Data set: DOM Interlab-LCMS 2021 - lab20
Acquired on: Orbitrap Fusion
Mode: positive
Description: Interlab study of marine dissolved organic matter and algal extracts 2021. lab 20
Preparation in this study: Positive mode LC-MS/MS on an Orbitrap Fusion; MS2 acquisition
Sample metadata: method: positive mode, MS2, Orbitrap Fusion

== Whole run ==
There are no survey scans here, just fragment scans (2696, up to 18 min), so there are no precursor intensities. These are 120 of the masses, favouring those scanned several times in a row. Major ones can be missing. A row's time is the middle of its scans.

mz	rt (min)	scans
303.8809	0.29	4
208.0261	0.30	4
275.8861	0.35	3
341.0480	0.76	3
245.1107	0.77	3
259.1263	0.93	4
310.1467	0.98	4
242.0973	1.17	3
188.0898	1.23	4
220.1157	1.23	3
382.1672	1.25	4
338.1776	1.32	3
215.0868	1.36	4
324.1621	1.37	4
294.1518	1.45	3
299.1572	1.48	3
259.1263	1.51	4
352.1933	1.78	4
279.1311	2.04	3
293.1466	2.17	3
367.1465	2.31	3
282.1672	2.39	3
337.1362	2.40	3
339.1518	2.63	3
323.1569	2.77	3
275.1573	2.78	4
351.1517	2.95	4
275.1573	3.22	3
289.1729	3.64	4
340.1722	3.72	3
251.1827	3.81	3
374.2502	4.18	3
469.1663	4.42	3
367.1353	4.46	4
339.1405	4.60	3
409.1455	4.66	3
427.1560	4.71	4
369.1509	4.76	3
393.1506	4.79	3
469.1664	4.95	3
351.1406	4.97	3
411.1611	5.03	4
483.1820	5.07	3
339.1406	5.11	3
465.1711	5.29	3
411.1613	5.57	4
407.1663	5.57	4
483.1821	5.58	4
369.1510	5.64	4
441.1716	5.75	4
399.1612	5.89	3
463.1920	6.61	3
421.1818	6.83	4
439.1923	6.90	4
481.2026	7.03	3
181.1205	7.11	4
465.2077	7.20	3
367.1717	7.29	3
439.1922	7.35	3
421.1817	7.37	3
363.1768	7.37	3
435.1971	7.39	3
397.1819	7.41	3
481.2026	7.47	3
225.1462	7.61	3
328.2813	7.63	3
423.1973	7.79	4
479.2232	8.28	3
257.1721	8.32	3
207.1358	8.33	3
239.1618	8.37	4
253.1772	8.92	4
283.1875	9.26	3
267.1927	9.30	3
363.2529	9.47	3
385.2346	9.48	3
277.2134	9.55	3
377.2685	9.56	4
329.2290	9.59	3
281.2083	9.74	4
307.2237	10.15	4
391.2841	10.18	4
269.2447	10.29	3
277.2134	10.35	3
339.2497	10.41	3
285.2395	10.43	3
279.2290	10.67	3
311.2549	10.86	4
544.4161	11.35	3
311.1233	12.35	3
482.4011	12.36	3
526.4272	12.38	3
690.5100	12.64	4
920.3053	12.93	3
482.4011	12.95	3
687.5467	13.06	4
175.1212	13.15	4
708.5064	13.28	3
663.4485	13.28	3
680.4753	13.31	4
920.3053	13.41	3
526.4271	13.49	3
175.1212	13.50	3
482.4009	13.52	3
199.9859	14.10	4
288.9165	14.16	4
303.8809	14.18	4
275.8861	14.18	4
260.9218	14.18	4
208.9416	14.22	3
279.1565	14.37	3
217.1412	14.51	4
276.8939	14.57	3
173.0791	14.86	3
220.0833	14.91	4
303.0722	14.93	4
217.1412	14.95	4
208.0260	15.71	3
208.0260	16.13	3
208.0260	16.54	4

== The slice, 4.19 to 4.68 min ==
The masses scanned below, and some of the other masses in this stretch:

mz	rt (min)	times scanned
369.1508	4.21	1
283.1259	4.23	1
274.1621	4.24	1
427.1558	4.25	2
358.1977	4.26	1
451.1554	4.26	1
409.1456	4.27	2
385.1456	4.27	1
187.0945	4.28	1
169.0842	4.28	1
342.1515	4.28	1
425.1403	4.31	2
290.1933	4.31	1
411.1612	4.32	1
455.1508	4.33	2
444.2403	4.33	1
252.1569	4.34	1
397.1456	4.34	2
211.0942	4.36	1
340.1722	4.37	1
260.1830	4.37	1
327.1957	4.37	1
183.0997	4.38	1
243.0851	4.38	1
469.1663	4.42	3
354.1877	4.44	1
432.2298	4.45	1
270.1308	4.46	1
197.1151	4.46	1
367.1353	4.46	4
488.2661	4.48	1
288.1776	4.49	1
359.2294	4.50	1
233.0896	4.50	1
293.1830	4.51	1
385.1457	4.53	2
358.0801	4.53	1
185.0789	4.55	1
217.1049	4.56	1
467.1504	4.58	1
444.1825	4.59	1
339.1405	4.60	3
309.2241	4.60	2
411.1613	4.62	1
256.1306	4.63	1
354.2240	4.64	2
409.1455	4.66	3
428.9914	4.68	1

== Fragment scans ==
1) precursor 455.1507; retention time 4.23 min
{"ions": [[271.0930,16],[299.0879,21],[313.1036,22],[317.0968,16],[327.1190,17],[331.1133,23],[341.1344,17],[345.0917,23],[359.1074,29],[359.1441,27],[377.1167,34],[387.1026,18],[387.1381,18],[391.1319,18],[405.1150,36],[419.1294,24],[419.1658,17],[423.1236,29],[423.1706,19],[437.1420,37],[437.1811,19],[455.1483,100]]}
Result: Likely formula C21H26O11 ([M+H]+, ion C21H27O11+).
Peak assignments:
  m/z 271.0930 C16H15O4+
  m/z 313.1036 C18H17O5+
  m/z 327.1190 C19H19O5+
  m/z 331.1133 C18H19O6+
  m/z 341.1344 C20H21O5+
  m/z 359.1074 C19H19O7+
  m/z 359.1441 C20H23O6+ loss of CH4O5
  m/z 387.1026 C20H19O8+
  m/z 419.1294 C21H23O9+ loss of 2 H2O
  m/z 423.1236 C20H23O10+ loss of CH4O
  m/z 455.1483 C21H27O11+ (precursor)

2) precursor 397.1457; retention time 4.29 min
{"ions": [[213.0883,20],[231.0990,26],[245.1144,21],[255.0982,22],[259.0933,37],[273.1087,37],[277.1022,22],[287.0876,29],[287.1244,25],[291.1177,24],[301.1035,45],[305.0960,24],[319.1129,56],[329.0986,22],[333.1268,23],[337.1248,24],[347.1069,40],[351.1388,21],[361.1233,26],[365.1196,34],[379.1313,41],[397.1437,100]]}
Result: Likely formula C19H24O9 ([M+H]+, ion C19H25O9+).
Peak assignments:
  m/z 213.0883 C14H13O2+
  m/z 231.0990 C14H15O3+
  m/z 245.1144 C15H17O3+
  m/z 255.0982 C16H15O3+
  m/z 259.0933 C15H15O4+
  m/z 273.1087 C16H17O4+
  m/z 287.0876 C16H15O5+
  m/z 287.1244 C17H19O4+
  m/z 301.1035 C17H17O5+
  m/z 319.1129 C17H19O6+ loss of C2H6O3
  m/z 329.0986 C18H17O6+
  m/z 337.1248 C17H21O7+ loss of C2H4O2
  m/z 351.1388 C18H23O7+ loss of CH2O2
  m/z 361.1233 C19H21O7+ loss of 2 H2O
  m/z 365.1196 C18H21O8+ loss of CH4O
  m/z 397.1437 C19H25O9+ (precursor)

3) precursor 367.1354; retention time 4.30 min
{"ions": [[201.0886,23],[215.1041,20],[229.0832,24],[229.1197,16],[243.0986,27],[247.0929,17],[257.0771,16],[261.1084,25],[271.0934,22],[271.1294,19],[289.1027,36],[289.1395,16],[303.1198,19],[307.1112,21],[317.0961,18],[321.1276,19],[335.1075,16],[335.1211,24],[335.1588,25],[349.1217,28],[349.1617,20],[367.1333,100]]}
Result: Ion formula C18H23O8+; adduct and structure open.
Peak assignments:
  m/z 201.0886 C13H13O2+
  m/z 215.1041 C14H15O2+
  m/z 229.0832 C14H13O3+
  m/z 229.1197 C15H17O2+
  m/z 243.0986 C15H15O3+
  m/z 247.0929 C14H15O4+
  m/z 257.0771 C15H13O4+
  m/z 261.1084 C15H17O4+
  m/z 271.0934 C16H15O4+
  m/z 271.1294 C17H19O3+ loss of CH4O5
  m/z 289.1027 C16H17O5+ loss of C2H6O3
  m/z 289.1395 C17H21O4+ loss of CH2O4
  m/z 303.1198 C17H19O5+ loss of CH2O2 + H2O
  m/z 367.1333 C18H23O8+ (precursor)

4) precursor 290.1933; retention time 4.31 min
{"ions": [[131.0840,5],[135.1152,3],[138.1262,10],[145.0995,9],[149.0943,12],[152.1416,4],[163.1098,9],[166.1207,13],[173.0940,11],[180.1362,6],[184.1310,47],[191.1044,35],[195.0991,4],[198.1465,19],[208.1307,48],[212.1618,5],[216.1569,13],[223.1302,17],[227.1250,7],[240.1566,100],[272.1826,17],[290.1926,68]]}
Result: Likely formula C14H27NO5 ([M+H]+, ion C14H28NO5+).
Peak assignments:
  m/z 131.0840 C10H11+
  m/z 138.1262 C9H16N+
  m/z 145.0995 C11H13+
  m/z 149.0943 C10H13O+
  m/z 163.1098 C11H15O+
  m/z 173.0940 C12H13O+
  m/z 180.1362 C11H18NO+
  m/z 184.1310 C10H18NO2+
  m/z 191.1044 C12H15O2+
  m/z 198.1465 C11H20NO2+ loss of C3H8O3
  m/z 208.1307 C12H18NO2+
  m/z 212.1618 C12H22NO2+ loss of C2H6O3
  m/z 216.1569 C11H22NO3+ loss of C3H6O2
  m/z 223.1302 C13H19O3+
  m/z 227.1250 C12H19O4+
  m/z 240.1566 C13H22NO3+
  m/z 272.1826 C14H26NO4+ loss of H2O
  m/z 290.1926 C14H28NO5+ (precursor)

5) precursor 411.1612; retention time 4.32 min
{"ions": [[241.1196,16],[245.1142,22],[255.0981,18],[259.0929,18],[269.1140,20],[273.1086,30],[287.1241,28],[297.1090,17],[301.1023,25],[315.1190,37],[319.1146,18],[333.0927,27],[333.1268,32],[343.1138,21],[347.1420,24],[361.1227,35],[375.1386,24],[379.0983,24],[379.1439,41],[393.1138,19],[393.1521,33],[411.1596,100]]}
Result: Likely formula C20H26O9 ([M+H]+, ion C20H27O9+).
Peak assignments:
  m/z 241.1196 C16H17O2+
  m/z 245.1142 C15H17O3+
  m/z 259.0929 C15H15O4+
  m/z 269.1140 C17H17O3+
  m/z 273.1086 C16H17O4+
  m/z 287.1241 C17H19O4+
  m/z 297.1090 C18H17O4+
  m/z 315.1190 C18H19O5+
  m/z 319.1146 C17H19O6+ loss of C3H8O3
  m/z 333.0927 C17H17O7+
  m/z 343.1138 C19H19O6+
  m/z 375.1386 C20H23O7+ loss of 2 H2O
  m/z 411.1596 C20H27O9+ (precursor)

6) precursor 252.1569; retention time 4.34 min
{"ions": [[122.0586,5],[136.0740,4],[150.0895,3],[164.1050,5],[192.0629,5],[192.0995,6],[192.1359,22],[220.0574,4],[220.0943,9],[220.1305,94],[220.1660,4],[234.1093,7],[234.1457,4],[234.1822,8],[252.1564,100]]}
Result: Likely formula C14H21NO3 ([M+H]+, ion C14H22NO3+).
Peak assignments:
  m/z 122.0586 C7H8NO+
  m/z 136.0740 C8H10NO+
  m/z 164.1050 C10H14NO+ loss of C4H8O2
  m/z 192.0995 C11H14NO2+ loss of C3H8O
  m/z 192.1359 C12H18NO+ loss of C2H4O2
  m/z 220.1305 C13H18NO2+ loss of CH4O
  m/z 234.1457 C14H20NO2+ loss of H2O
  m/z 252.1564 C14H22NO3+ (precursor)
Chance of each structure for C14H21NO3 [M+H]+:
  10% COC(=O)CCCCCCCc1ccc(O)cn1 (in silico)
  90% something else

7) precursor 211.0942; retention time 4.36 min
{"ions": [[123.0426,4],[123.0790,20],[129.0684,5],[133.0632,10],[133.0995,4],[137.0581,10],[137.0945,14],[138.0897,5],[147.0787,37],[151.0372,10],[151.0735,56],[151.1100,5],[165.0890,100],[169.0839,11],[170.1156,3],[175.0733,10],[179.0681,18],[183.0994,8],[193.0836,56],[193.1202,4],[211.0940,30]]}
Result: Ion formula C11H15O4+; adduct and structure open.
Peak assignments:
  m/z 123.0426 C7H7O2+ loss of C4H8O2
  m/z 123.0790 C8H11O+ loss of C3H4O3
  m/z 129.0684 C10H9+
  m/z 133.0632 C9H9O+ loss of C2H6O3
  m/z 133.0995 C10H13+ loss of CH2O4
  m/z 137.0581 C8H9O2+ loss of C3H6O2
  m/z 137.0945 C9H13O+ loss of C2H2O3
  m/z 147.0787 C10H11O+ loss of CH2O2 + H2O
  m/z 151.0372 C8H7O3+ loss of C3H8O
  m/z 151.0735 C9H11O2+ loss of C2H4O2
  m/z 165.0890 C10H13O2+ loss of CH2O2
  m/z 169.0839 C9H13O3+ loss of C2H2O
  m/z 175.0733 C11H11O2+ loss of 2 H2O
  m/z 179.0681 C10H11O3+ loss of CH4O
  m/z 183.0994 C10H15O3+ loss of CO
  m/z 193.0836 C11H13O3+ loss of H2O
  m/z 211.0940 C11H15O4+ (precursor)

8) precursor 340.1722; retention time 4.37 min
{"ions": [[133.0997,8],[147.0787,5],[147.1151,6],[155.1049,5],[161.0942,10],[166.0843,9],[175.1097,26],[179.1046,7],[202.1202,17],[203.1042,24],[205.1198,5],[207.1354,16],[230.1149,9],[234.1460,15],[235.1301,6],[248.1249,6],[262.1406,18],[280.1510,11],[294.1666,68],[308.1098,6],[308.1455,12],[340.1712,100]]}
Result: Likely formula C17H25NO6 ([M+H]+, ion C17H26NO6+).
Peak assignments:
  m/z 133.0997 C10H13+
  m/z 147.0787 C10H11O+
  m/z 147.1151 C11H15+
  m/z 155.1049 C9H15O2+
  m/z 161.0942 C11H13O+
  m/z 166.0843 C9H12NO2+
  m/z 175.1097 C12H15O+
  m/z 179.1046 C11H15O2+
  m/z 202.1202 C13H16NO+
  m/z 203.1042 C13H15O2+
  m/z 205.1198 C13H17O2+
  m/z 207.1354 C13H19O2+
  m/z 230.1149 C14H16NO2+
  m/z 234.1460 C14H20NO2+
  m/z 235.1301 C14H19O3+
  m/z 248.1249 C14H18NO3+ loss of C3H8O3
  m/z 262.1406 C15H20NO3+ loss of C2H6O3
  m/z 280.1510 C15H22NO4+ loss of C2H4O2
  m/z 294.1666 C16H24NO4+ loss of CH2O2
  m/z 308.1455 C16H22NO5+ loss of CH4O
  m/z 340.1712 C17H26NO6+ (precursor)

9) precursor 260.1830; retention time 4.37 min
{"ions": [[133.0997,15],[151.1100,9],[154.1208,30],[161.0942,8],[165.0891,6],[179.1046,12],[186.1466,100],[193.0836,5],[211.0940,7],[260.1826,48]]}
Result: Ion formula C13H26NO4+; adduct and structure open.
Peak assignments:
  m/z 133.0997 C10H13+
  m/z 151.1100 C10H15O+
  m/z 154.1208 C9H16NO+
  m/z 161.0942 C11H13O+
  m/z 165.0891 C10H13O2+
  m/z 179.1046 C11H15O2+
  m/z 186.1466 C10H20NO2+ loss of C3H6O2
  m/z 260.1826 C13H26NO4+ (precursor)

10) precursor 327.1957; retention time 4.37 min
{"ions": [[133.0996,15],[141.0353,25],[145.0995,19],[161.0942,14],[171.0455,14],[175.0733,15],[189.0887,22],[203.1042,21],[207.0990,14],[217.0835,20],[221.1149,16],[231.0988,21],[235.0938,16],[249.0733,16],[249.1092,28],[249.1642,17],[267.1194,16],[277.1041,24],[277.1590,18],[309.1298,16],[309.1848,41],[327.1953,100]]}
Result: Ion formula probably C18H31O3S+. A better scan would help confirm this.
Peak assignments:
  m/z 133.0996 C10H13+
  m/z 141.0353 C7H9OS+
  m/z 145.0995 C11H13+
  m/z 161.0942 C11H13O+
  m/z 171.0455 C8H11O2S+
  m/z 175.0733 C11H11O2+
  m/z 207.0990 C12H15O3+
  m/z 221.1149 C13H17O3+
  m/z 249.1642 C16H25S+ loss of C2H6O3
  m/z 277.1590 C17H25OS+
  m/z 309.1848 C18H29O2S+ loss of H2O
  m/z 327.1953 C18H31O3S+ (precursor)

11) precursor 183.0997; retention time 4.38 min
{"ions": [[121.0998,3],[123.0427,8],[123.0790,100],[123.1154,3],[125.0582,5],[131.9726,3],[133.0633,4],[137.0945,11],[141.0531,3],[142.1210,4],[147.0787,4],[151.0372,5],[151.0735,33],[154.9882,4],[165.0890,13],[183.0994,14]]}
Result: Ion formula C10H15O3+; adduct and structure open.
Peak assignments:
  m/z 123.0427 C7H7O2+ loss of C3H8O
  m/z 123.0790 C8H11O+ loss of C2H4O2
  m/z 125.0582 C7H9O2+ loss of C3H6O
  m/z 137.0945 C9H13O+ loss of CH2O2
  m/z 151.0735 C9H11O2+ loss of CH4O
  m/z 165.0890 C10H13O2+ loss of H2O
  m/z 183.0994 C10H15O3+ (precursor)

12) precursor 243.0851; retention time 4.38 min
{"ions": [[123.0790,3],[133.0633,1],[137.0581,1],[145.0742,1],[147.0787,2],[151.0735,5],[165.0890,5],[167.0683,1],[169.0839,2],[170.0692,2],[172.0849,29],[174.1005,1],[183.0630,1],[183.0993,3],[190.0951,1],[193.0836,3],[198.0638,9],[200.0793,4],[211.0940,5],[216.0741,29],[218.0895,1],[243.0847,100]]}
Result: Likely lumichrome, Cc1cc2nc3[nH]c(=O)[nH]c(=O)c3nc2cc1C or a close isomer (C12H10N4O2, [M+H]+).
Peak assignments:
  m/z 137.0581 C8H9O2+
  m/z 145.0742 C9H9N2+ loss of C3H2N2O2
  m/z 147.0787 C10H11O+ loss of C2N4O
  m/z 170.0692 C10H8N3+ loss of C2H3NO2
  m/z 172.0849 C10H10N3+ loss of C2HNO2
  m/z 198.0638 C11H8N3O+ loss of CH3NO
  m/z 200.0793 C11H10N3O+ loss of HNCO
  m/z 216.0741 C11H10N3O2+ loss of HCN
  m/z 243.0847 C12H11N4O2+ (precursor)

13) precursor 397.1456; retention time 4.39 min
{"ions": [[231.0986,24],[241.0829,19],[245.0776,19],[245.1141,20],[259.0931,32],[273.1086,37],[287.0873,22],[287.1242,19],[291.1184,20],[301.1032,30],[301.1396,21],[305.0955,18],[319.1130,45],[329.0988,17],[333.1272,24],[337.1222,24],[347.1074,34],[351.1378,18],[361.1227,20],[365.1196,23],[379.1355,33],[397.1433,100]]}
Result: Likely formula C19H24O9 ([M+H]+, ion C19H25O9+).
Peak assignments:
  m/z 231.0986 C14H15O3+
  m/z 245.0776 C14H13O4+
  m/z 245.1141 C15H17O3+
  m/z 259.0931 C15H15O4+
  m/z 273.1086 C16H17O4+
  m/z 287.0873 C16H15O5+
  m/z 287.1242 C17H19O4+
  m/z 291.1184 C16H19O5+
  m/z 301.1032 C17H17O5+
  m/z 301.1396 C18H21O4+ loss of CH4O5
  m/z 319.1130 C17H19O6+ loss of C2H6O3
  m/z 329.0988 C18H17O6+
  m/z 347.1074 C18H19O7+
  m/z 365.1196 C18H21O8+ loss of CH4O
  m/z 379.1355 C19H23O8+ loss of H2O
  m/z 397.1433 C19H25O9+ (precursor)

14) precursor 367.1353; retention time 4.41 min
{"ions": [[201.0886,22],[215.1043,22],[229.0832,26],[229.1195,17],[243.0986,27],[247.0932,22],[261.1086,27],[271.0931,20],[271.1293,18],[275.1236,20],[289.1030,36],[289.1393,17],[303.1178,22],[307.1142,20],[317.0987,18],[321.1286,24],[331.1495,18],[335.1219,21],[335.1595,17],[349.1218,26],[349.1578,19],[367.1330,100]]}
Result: Ion formula probably C18H23O8+.
Peak assignments:
  m/z 201.0886 C13H13O2+
  m/z 215.1043 C14H15O2+
  m/z 229.0832 C14H13O3+
  m/z 229.1195 C15H17O2+
  m/z 243.0986 C15H15O3+
  m/z 247.0932 C14H15O4+
  m/z 261.1086 C15H17O4+
  m/z 271.0931 C16H15O4+
  m/z 271.1293 C17H19O3+ loss of CH4O5
  m/z 275.1236 C16H19O4+ loss of C2H4O4
  m/z 289.1030 C16H17O5+ loss of C2H6O3
  m/z 289.1393 C17H21O4+ loss of CH2O4
  m/z 307.1142 C16H19O6+ loss of C2H4O2
  m/z 317.0987 C17H17O6+
  m/z 321.1286 C17H21O6+ loss of CH2O2
  m/z 367.1330 C18H23O8+ (precursor)

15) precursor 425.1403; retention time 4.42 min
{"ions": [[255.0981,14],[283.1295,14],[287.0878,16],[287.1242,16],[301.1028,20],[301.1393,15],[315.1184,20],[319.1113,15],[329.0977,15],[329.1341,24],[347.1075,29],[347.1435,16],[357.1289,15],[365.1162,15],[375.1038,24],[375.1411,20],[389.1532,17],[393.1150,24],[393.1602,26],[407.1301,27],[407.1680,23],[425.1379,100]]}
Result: Ion formula C20H25O10+; adduct and structure open.
Peak assignments:
  m/z 255.0981 C16H15O3+
  m/z 283.1295 C18H19O3+
  m/z 287.0878 C16H15O5+
  m/z 287.1242 C17H19O4+
  m/z 301.1028 C17H17O5+
  m/z 301.1393 C18H21O4+
  m/z 315.1184 C18H19O5+
  m/z 329.0977 C18H17O6+
  m/z 329.1341 C19H21O5+ loss of CH4O5
  m/z 347.1075 C18H19O7+ loss of C2H6O3
  m/z 375.1038 C19H19O8+
  m/z 407.1301 C20H23O9+ loss of H2O
  m/z 425.1379 C20H25O10+ (precursor)

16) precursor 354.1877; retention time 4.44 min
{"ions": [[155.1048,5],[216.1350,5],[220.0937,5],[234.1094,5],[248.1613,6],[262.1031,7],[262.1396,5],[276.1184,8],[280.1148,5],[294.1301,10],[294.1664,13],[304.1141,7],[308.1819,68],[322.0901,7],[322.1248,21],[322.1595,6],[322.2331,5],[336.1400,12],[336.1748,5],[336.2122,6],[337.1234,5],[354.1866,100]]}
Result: Likely formula C18H27NO6 ([M+H]+, ion C18H28NO6+).
Peak assignments:
  m/z 155.1048 C9H15O2+
  m/z 216.1350 C14H18NO+
  m/z 220.0937 C12H14NO3+
  m/z 234.1094 C13H16NO3+
  m/z 248.1613 C15H22NO2+
  m/z 280.1148 C14H18NO5+ loss of C4H10O
  m/z 294.1301 C15H20NO5+ loss of C3H8O
  m/z 294.1664 C16H24NO4+ loss of C2H4O2
  m/z 308.1819 C17H26NO4+ loss of CH2O2
  m/z 354.1866 C18H28NO6+ (precursor)

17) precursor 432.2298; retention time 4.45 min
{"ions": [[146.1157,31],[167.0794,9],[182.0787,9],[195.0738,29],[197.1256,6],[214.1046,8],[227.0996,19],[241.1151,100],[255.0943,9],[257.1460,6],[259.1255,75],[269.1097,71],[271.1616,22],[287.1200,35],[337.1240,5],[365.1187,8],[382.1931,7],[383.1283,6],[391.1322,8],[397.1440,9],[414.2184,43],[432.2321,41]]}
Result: Likely formula C19H33N3O8 ([M+H]+, ion C19H34N3O8+).
Peak assignments:
  m/z 146.1157 C7H16NO2+
  m/z 167.0794 C8H11N2O2+
  m/z 182.0787 C9H12NO3+
  m/z 195.0738 C9H11N2O3+
  m/z 197.1256 C10H17N2O2+
  m/z 214.1046 C10H16NO4+
  m/z 227.0996 C10H15N2O4+
  m/z 241.1151 C11H17N2O4+
  m/z 255.0943 C11H15N2O5+
  m/z 257.1460 C12H21N2O4+
  m/z 259.1255 C11H19N2O5+
  m/z 269.1097 C12H17N2O5+
  m/z 271.1616 C13H23N2O4+
  m/z 287.1200 C12H19N2O6+
  m/z 382.1931 C18H28N3O6+
  m/z 414.2184 C19H32N3O7+ loss of H2O
  m/z 432.2321 C19H34N3O8+ (precursor)

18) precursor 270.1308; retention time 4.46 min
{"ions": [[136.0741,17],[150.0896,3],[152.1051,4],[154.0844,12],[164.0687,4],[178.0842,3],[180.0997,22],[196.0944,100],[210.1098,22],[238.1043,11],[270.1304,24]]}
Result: Ion formula C13H20NO5+; adduct and structure open.
Peak assignments:
  m/z 136.0741 C8H10NO+
  m/z 152.1051 C9H14NO+
  m/z 154.0844 C8H12NO2+
  m/z 164.0687 C9H10NO2+
  m/z 180.0997 C10H14NO2+ loss of C3H6O3
  m/z 196.0944 C10H14NO3+ loss of C3H6O2
  m/z 210.1098 C11H16NO3+ loss of C2H4O2
  m/z 238.1043 C12H16NO4+ loss of CH4O
  m/z 270.1304 C13H20NO5+ (precursor)

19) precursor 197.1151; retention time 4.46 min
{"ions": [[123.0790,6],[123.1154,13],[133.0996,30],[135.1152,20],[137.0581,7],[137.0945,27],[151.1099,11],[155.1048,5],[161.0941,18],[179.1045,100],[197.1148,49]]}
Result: [M+H]+ of C11H16O3, probably Loliolide, CC1(C)CC(O)CC2(C)OC(=O)C=C12.
Peak assignments:
  m/z 123.0790 C8H11O+ loss of C3H6O2
  m/z 123.1154 C9H15+ loss of C2H2O3
  m/z 133.0996 C10H13+ loss of CH2O2 + H2O
  m/z 135.1152 C10H15+ loss of CH2O3
  m/z 137.0581 C8H9O2+ loss of C3H8O
  m/z 137.0945 C9H13O+ loss of C2H4O2
  m/z 151.1099 C10H15O+ loss of CH2O2
  m/z 155.1048 C9H15O2+ loss of C2H2O
  m/z 161.0941 C11H13O+ loss of 2 H2O
  m/z 179.1045 C11H15O2+ loss of H2O
  m/z 197.1148 C11H17O3+ (precursor)
Chance of each structure for C11H16O3 [M+H]+:
  84% Loliolide, CC1(C)CC(O)CC2(C)OC(=O)C=C12
  16% something else

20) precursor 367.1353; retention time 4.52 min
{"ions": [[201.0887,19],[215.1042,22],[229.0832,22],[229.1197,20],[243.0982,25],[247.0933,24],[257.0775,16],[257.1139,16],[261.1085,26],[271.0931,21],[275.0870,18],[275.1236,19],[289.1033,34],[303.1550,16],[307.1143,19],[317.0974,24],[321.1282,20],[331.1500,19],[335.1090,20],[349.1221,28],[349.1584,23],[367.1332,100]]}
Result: Likely formula C18H22O8 ([M+H]+, ion C18H23O8+).
Peak assignments:
  m/z 201.0887 C13H13O2+
  m/z 215.1042 C14H15O2+
  m/z 229.0832 C14H13O3+
  m/z 229.1197 C15H17O2+
  m/z 243.0982 C15H15O3+
  m/z 247.0933 C14H15O4+
  m/z 257.0775 C15H13O4+
  m/z 257.1139 C16H17O3+
  m/z 261.1085 C15H17O4+
  m/z 271.0931 C16H15O4+
  m/z 275.1236 C16H19O4+ loss of C2H4O4
  m/z 289.1033 C16H17O5+ loss of C2H6O3
  m/z 307.1143 C16H19O6+ loss of C2H4O2
  m/z 317.0974 C17H17O6+
  m/z 335.1090 C17H19O7+ loss of CH4O
  m/z 367.1332 C18H23O8+ (precursor)

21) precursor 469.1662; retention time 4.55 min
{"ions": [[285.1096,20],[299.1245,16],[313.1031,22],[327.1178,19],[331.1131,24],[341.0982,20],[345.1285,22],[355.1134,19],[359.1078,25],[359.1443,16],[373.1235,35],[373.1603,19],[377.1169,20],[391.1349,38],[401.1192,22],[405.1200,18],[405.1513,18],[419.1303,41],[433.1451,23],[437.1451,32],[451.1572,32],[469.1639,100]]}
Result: Ion formula probably C22H29O11+.

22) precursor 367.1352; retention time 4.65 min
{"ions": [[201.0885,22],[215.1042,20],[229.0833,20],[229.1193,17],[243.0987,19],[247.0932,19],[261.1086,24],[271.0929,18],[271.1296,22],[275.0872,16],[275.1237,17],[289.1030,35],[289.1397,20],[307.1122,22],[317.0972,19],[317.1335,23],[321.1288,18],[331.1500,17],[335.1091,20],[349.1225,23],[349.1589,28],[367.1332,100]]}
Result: Likely formula C18H22O8 ([M+H]+, ion C18H23O8+).
Peak assignments:
  m/z 201.0885 C13H13O2+
  m/z 215.1042 C14H15O2+
  m/z 229.0833 C14H13O3+
  m/z 229.1193 C15H17O2+
  m/z 243.0987 C15H15O3+
  m/z 247.0932 C14H15O4+
  m/z 261.1086 C15H17O4+
  m/z 271.0929 C16H15O4+
  m/z 271.1296 C17H19O3+ loss of CH4O5
  m/z 275.1237 C16H19O4+ loss of C2H4O4
  m/z 289.1030 C16H17O5+ loss of C2H6O3
  m/z 289.1397 C17H21O4+ loss of CH2O4
  m/z 321.1288 C17H21O6+ loss of CH2O2
  m/z 335.1091 C17H19O7+ loss of CH4O
  m/z 367.1332 C18H23O8+ (precursor)

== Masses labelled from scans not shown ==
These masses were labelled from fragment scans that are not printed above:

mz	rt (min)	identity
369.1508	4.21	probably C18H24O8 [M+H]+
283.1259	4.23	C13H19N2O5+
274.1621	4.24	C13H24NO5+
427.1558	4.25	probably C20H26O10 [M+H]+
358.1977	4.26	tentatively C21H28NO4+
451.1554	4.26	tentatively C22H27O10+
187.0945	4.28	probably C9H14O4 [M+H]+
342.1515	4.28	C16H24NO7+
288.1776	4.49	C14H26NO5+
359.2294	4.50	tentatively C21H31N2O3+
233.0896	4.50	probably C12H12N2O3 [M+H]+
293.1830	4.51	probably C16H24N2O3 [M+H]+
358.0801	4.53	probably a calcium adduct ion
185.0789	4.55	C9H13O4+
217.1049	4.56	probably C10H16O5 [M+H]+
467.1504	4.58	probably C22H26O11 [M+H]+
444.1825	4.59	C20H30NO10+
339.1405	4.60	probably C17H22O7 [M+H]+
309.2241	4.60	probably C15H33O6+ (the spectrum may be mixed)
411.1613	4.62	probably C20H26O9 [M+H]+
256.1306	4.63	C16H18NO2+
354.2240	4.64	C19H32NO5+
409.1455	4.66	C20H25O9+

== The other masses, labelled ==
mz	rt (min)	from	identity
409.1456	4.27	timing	probably [M+H-H2O]+ of the molecule that gives 427.1558 (C20H26O10)
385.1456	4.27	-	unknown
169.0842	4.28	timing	probably [M+H-H2O]+ of the molecule that gives 187.0945 (C9H14O4)
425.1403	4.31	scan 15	C20H25O10+
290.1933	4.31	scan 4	probably C14H27NO5 [M+H]+
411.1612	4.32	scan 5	probably C20H26O9 [M+H]+
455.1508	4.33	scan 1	probably C21H26O11 [M+H]+
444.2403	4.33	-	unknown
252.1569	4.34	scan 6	probably C14H21NO3 [M+H]+
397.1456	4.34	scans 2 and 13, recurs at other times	probably C19H24O9 [M+H]+ (perhaps background, or a peak's tail)
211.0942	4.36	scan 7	C11H15O4+
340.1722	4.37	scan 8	probably C17H25NO6 [M+H]+
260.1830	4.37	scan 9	C13H26NO4+
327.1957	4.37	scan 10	tentatively C18H31O3S+
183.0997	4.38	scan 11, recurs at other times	C10H15O3+ (perhaps background, or a peak's tail)
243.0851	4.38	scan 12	likely lumichrome or an isomer, C12H10N4O2 [M+H]+
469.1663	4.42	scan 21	tentatively C22H29O11+
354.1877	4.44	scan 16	probably C18H27NO6 [M+H]+
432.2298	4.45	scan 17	probably C19H33N3O8 [M+H]+
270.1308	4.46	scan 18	C13H20NO5+
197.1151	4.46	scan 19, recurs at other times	likely Loliolide, C11H16O3 [M+H]+ (perhaps background, or a peak's tail)
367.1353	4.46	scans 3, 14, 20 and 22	probably C18H22O8 [M+H]+
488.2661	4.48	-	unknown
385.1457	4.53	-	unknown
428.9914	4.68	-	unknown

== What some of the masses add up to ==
- At 4.25 min, 2 masses probably come from one molecule, C20H26O10: 427.1558 [M+H]+ and 409.1456 [M+H-H2O]+.
- At 4.28 min, 2 masses probably come from one molecule, C9H14O4: 187.0945 [M+H]+ and 169.0842 [M+H-H2O]+.